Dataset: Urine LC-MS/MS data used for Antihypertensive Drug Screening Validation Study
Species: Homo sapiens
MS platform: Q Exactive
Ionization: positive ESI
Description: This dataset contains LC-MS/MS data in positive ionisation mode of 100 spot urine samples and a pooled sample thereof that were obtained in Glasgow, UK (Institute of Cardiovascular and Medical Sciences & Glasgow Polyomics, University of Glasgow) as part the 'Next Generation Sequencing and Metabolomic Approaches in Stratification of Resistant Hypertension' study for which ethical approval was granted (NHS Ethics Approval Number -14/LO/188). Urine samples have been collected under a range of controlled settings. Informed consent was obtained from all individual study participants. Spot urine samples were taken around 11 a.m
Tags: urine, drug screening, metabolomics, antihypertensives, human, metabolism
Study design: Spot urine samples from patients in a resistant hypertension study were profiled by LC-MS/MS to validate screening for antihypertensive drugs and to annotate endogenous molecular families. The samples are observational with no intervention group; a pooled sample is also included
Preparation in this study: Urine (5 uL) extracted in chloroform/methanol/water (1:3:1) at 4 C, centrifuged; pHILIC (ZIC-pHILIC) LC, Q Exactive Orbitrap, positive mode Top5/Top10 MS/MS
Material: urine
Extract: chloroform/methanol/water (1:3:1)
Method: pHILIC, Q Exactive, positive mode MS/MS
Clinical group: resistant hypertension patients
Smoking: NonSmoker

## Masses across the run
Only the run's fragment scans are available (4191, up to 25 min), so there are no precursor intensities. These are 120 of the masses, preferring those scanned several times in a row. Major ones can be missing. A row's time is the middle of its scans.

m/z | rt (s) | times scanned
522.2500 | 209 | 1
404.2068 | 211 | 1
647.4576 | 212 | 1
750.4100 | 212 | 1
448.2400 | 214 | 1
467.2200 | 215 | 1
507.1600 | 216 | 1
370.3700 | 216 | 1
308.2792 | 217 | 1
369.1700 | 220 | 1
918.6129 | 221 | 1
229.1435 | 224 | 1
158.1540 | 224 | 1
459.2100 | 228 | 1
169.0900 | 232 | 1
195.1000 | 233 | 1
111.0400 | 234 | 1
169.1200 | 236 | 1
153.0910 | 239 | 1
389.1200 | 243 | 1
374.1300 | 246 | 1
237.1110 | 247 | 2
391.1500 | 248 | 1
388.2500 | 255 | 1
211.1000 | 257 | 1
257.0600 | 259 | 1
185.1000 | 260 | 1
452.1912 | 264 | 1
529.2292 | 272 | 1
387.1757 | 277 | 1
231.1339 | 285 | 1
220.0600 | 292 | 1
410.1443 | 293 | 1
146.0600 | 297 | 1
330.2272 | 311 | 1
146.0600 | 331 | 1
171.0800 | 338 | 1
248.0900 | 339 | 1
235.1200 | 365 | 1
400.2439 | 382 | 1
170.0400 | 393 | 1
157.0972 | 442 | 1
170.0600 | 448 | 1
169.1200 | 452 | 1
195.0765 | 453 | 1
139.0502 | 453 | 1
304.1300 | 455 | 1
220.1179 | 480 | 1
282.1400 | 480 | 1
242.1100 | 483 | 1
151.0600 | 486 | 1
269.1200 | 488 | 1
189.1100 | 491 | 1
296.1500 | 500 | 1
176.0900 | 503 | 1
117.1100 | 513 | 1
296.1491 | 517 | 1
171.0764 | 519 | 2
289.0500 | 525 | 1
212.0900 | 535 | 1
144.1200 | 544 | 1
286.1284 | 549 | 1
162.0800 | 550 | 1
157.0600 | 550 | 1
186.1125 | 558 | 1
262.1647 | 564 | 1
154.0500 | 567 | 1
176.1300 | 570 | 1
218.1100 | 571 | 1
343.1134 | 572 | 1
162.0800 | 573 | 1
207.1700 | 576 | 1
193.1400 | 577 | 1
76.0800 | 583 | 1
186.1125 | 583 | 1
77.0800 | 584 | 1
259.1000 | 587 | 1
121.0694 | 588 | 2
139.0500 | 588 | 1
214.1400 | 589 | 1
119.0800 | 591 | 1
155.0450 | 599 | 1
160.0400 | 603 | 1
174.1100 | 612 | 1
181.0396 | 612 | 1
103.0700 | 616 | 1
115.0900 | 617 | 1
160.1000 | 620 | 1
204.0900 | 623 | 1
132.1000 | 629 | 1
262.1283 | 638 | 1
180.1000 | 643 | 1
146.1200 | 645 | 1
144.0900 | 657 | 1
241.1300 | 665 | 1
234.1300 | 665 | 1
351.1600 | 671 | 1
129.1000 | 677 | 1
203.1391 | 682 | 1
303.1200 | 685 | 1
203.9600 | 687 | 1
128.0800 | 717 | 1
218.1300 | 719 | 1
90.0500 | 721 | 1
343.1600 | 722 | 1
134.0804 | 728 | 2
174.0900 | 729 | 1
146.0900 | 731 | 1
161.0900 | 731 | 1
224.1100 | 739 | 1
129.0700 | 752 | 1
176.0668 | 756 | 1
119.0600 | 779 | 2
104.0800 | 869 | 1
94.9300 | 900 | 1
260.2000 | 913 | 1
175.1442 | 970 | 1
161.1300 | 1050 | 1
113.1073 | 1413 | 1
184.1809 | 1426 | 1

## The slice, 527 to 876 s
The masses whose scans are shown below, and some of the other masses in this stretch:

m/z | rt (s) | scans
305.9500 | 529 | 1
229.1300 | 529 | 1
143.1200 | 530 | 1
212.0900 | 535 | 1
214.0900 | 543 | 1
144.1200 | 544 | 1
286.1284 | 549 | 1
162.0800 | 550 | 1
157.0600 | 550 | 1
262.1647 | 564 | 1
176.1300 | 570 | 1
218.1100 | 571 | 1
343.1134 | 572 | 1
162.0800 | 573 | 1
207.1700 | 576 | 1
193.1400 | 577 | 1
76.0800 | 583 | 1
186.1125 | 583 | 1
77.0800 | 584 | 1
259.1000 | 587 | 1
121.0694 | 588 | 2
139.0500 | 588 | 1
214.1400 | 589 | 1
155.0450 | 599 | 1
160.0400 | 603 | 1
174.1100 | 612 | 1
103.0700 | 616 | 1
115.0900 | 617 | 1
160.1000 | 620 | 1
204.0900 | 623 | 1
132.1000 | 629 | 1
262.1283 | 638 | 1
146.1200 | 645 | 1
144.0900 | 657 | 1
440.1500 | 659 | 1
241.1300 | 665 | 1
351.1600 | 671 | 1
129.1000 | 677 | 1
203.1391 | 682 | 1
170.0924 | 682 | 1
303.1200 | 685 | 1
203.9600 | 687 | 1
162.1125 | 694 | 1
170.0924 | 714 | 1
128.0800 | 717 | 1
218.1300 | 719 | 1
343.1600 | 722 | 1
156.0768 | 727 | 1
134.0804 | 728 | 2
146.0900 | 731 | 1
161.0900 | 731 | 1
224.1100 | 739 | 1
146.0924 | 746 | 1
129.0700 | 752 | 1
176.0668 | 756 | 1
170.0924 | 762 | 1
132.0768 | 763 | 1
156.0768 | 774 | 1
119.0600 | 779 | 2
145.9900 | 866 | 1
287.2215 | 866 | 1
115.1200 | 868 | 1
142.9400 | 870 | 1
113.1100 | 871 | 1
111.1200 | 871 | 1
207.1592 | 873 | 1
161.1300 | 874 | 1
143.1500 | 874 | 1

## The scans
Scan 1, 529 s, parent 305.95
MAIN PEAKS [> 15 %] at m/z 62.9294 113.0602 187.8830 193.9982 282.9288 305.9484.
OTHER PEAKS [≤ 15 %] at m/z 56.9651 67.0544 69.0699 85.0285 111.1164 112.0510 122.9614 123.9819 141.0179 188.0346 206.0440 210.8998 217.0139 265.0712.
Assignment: Low-mass fragments fit 67.0544 C5H7+.

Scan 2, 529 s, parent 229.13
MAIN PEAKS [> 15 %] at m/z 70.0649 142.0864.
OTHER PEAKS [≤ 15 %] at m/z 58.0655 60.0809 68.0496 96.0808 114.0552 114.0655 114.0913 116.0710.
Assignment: Low-mass fragments fit 142.0864 C7H12NO2+, 96.0808 C6H10N+, 70.0649 C4H8N+, 60.0809 C3H10N+, 58.0655 C3H8N+.

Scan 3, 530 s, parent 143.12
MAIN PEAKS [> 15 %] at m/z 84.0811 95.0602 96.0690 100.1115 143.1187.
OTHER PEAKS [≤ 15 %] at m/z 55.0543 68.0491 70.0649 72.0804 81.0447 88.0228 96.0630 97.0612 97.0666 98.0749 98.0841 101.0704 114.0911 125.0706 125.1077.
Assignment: Low-mass fragments fit 125.1077 C7H13N2+, 84.0811 C5H10N+.

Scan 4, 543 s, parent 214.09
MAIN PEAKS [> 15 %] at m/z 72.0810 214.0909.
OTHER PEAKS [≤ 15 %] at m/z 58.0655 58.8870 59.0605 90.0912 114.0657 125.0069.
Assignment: Low-mass fragments fit 114.0657 C4H8N3O+, 90.0912 C4H12NO+, 72.0810 C4H10N+, 59.0605 C2H7N2+, 58.0655 C3H8N+.

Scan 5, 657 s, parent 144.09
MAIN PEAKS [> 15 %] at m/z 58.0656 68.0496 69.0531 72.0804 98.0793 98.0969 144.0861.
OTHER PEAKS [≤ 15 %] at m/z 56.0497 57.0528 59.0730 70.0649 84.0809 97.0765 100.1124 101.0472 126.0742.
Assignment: Low-mass fragments fit 98.0969 C6H12N+, 97.0765 C5H9N2+, 72.0804 C4H10N+, 70.0649 C4H8N+, 68.0496 C4H6N+.

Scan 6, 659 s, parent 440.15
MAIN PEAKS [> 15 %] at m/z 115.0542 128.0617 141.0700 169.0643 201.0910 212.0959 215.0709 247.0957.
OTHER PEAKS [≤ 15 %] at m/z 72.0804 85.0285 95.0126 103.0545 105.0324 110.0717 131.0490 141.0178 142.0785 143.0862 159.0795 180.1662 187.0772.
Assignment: Low-mass fragments fit 143.0862 C11H11+, 141.0700 C11H9+, 115.0542 C9H7+, 95.0126 C5H3O2+, 85.0285 C4H5O2+.

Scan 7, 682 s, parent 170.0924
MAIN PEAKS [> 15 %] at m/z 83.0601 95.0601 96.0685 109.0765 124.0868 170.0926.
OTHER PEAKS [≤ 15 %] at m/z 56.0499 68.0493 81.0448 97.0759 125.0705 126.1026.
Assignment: Putatively 1-Methyl-L-histidine (C7H11N3O2, [M+H]+): Cn1cnc(CC(N)C(=O)O)c1 Ambiguous: 3-methylhistidine (Cn1cncc1CC(N)C(=O)O) fits too. Belongs to Organic acids and derivatives > Carboxylic acids and derivatives.

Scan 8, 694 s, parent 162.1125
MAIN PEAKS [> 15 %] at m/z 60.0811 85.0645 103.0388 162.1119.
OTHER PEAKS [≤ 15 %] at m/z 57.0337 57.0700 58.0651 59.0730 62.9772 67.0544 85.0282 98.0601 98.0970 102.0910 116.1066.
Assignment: Level 3: C7H15NO3 | [M+H]+ | Carnitine or isomer | C[N+](C)(C)CC(O)CC(=O)[O-]. Compound class: Organonitrogen compounds.

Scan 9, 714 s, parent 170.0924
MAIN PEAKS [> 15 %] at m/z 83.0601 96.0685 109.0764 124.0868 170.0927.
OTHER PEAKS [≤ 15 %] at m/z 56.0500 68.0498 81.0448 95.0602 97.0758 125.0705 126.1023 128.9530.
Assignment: [M+H]+, C7H11N3O2, Cn1cncc1CC(N)C(=O)O, 3-methylhistidine [level 2] The spectrum does not separate it from alpha-Methylhistidine (CC(N)(Cc1c[nH]cn1)C(=O)O). Compound class: Carboxylic acids and derivatives.

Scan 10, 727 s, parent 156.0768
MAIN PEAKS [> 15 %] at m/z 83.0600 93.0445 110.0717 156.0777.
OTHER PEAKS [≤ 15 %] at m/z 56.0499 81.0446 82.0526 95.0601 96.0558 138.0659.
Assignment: Level 2: histidine | C6H9N3O2 | [M+H]+ | NC(Cc1c[nH]cn1)C(=O)O. Belongs to Carboxylic acids and derivatives.

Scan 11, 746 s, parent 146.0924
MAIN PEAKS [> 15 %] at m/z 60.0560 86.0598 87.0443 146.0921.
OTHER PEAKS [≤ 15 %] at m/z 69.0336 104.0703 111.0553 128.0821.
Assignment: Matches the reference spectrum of 4-guanidinobutanoic acid. Formula C5H11N3O2, ion [M+H]+, structure N=C(N)NCCCC(=O)O. Belongs to Organic acids and derivatives / Carboxylic acids and derivatives.

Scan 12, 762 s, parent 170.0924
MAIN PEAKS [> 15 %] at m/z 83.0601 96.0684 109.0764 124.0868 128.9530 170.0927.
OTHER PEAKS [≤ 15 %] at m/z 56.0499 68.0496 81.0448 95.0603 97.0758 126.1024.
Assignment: C7H11N3O2, seen as [M+H]+. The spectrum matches 3-methylhistidine, Cn1cncc1CC(N)C(=O)O (MSI level 2). Alternative with the same formula: alpha-Methylhistidine (CC(N)(Cc1c[nH]cn1)C(=O)O). (Carboxylic acids and derivatives)

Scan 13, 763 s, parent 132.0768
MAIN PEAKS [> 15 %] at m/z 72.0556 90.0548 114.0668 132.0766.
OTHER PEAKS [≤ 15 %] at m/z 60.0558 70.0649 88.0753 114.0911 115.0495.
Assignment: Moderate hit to 3-Guanidinopropionic acid, N=C(N)NCCC(=O)O; C4H9N3O2 as [M+H]+. The formula is firmer than the structure. Compound class: Organic nitrogen compounds / Organonitrogen compounds.

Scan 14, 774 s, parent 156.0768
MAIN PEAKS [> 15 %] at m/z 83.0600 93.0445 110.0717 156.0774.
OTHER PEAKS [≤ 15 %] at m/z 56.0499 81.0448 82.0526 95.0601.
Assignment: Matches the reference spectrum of histidine. Formula C6H9N3O2, ion [M+H]+, structure NC(Cc1c[nH]cn1)C(=O)O. Belongs to Organic acids and derivatives / Carboxylic acids and derivatives.

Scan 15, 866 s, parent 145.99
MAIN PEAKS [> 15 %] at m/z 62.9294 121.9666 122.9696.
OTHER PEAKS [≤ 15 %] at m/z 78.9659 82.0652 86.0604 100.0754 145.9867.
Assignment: Likely inorganic or metal-containing ion.

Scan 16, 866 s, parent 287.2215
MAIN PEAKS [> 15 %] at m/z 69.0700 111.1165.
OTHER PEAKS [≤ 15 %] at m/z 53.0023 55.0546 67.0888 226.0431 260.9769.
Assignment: Low-mass fragments fit 111.1165 C8H15+, 69.0700 C5H9+, 55.0546 C4H7+.

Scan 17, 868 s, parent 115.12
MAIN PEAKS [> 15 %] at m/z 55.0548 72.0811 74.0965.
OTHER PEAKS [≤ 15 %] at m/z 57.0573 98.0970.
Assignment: No annotation.

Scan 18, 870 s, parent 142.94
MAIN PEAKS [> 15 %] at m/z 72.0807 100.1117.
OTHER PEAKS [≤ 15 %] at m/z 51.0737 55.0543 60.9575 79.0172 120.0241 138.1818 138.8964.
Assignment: No annotation.

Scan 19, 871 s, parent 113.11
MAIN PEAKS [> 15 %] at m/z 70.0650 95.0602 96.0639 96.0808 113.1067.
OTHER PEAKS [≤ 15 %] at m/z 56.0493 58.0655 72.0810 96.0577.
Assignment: Unassigned.

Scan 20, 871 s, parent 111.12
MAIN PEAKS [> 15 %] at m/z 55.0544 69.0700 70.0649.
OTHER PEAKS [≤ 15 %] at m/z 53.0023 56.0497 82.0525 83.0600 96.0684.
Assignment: Unknown.

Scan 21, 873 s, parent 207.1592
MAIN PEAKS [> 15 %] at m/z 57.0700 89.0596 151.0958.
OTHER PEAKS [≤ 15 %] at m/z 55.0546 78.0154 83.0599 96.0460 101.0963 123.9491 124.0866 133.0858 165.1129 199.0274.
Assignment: Low-mass fragments fit 133.0858 C6H13O3+, 124.0866 C6H10N3+, 101.0963 C6H13O+, 89.0596 C4H9O2+, 57.0700 C4H9+.

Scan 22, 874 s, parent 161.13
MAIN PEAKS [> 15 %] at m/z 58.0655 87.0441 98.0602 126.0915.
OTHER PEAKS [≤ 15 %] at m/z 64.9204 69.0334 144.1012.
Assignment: Low-mass fragments fit 87.0441 C4H7O2+, 58.0655 C3H8N+.

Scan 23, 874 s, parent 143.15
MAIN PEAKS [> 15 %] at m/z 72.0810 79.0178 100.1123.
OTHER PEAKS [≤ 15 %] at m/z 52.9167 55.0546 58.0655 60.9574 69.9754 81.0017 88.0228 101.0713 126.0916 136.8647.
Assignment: The ion at 72.0810 would be the monomer if this is a proton-bound dimer.

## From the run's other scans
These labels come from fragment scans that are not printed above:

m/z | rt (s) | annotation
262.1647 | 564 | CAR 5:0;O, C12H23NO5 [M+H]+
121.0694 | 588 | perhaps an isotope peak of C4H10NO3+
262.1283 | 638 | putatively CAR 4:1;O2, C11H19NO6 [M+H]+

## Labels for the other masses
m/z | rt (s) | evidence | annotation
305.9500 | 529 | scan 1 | unknown
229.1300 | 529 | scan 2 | unknown
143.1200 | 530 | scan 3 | unknown
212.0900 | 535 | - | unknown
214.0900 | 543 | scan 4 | unknown
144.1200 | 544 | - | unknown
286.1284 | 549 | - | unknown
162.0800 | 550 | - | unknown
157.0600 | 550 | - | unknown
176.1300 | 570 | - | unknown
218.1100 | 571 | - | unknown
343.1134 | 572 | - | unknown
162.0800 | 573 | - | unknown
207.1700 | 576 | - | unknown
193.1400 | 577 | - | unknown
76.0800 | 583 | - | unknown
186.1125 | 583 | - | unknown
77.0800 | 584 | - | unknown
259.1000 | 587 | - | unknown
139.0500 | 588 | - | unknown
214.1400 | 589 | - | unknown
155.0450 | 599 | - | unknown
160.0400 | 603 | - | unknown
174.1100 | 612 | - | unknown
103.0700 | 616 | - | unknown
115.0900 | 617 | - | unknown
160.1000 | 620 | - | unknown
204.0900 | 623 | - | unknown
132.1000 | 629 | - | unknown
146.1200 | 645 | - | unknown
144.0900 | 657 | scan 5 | unknown
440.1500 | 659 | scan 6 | unknown
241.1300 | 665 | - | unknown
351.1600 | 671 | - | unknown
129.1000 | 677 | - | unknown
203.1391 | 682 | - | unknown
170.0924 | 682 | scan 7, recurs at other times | putatively 1-Methyl-L-histidine or an isomer, C7H11N3O2 [M+H]+ (perhaps background, or a peak's tail)
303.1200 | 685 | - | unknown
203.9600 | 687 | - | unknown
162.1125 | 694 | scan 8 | tentatively Carnitine or an isomer, C7H15NO3 [M+H]+
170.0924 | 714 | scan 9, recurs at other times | putatively 3-methylhistidine or an isomer, C7H11N3O2 [M+H]+ (perhaps background, or a peak's tail)
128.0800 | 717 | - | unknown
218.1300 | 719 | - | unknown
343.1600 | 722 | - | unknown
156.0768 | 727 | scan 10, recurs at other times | putatively histidine, C6H9N3O2 [M+H]+ (perhaps background, or a peak's tail)
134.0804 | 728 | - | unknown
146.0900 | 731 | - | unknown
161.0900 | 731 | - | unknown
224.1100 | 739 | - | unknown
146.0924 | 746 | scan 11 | putatively 4-guanidinobutanoic acid, C5H11N3O2 [M+H]+
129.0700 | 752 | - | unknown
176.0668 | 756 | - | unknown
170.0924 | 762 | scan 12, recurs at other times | putatively 3-methylhistidine or an isomer, C7H11N3O2 [M+H]+ (perhaps background, or a peak's tail)
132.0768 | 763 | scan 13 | tentatively 3-Guanidinopropionic acid or an isomer, C4H9N3O2 [M+H]+
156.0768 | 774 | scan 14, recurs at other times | putatively histidine, C6H9N3O2 [M+H]+ (perhaps background, or a peak's tail)
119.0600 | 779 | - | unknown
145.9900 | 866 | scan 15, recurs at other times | probably an inorganic or metal-containing ion (perhaps background, or a peak's tail)
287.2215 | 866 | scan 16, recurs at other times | unknown (perhaps background, or a peak's tail)
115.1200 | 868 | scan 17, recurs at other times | unknown (perhaps background, or a peak's tail)
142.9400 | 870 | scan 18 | unknown
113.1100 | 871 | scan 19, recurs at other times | unknown (perhaps background, or a peak's tail)
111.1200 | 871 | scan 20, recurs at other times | unknown (perhaps background, or a peak's tail)
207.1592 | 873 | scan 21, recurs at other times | unknown (perhaps background, or a peak's tail)
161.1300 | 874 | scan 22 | unknown
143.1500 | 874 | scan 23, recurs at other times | unknown (perhaps background, or a peak's tail)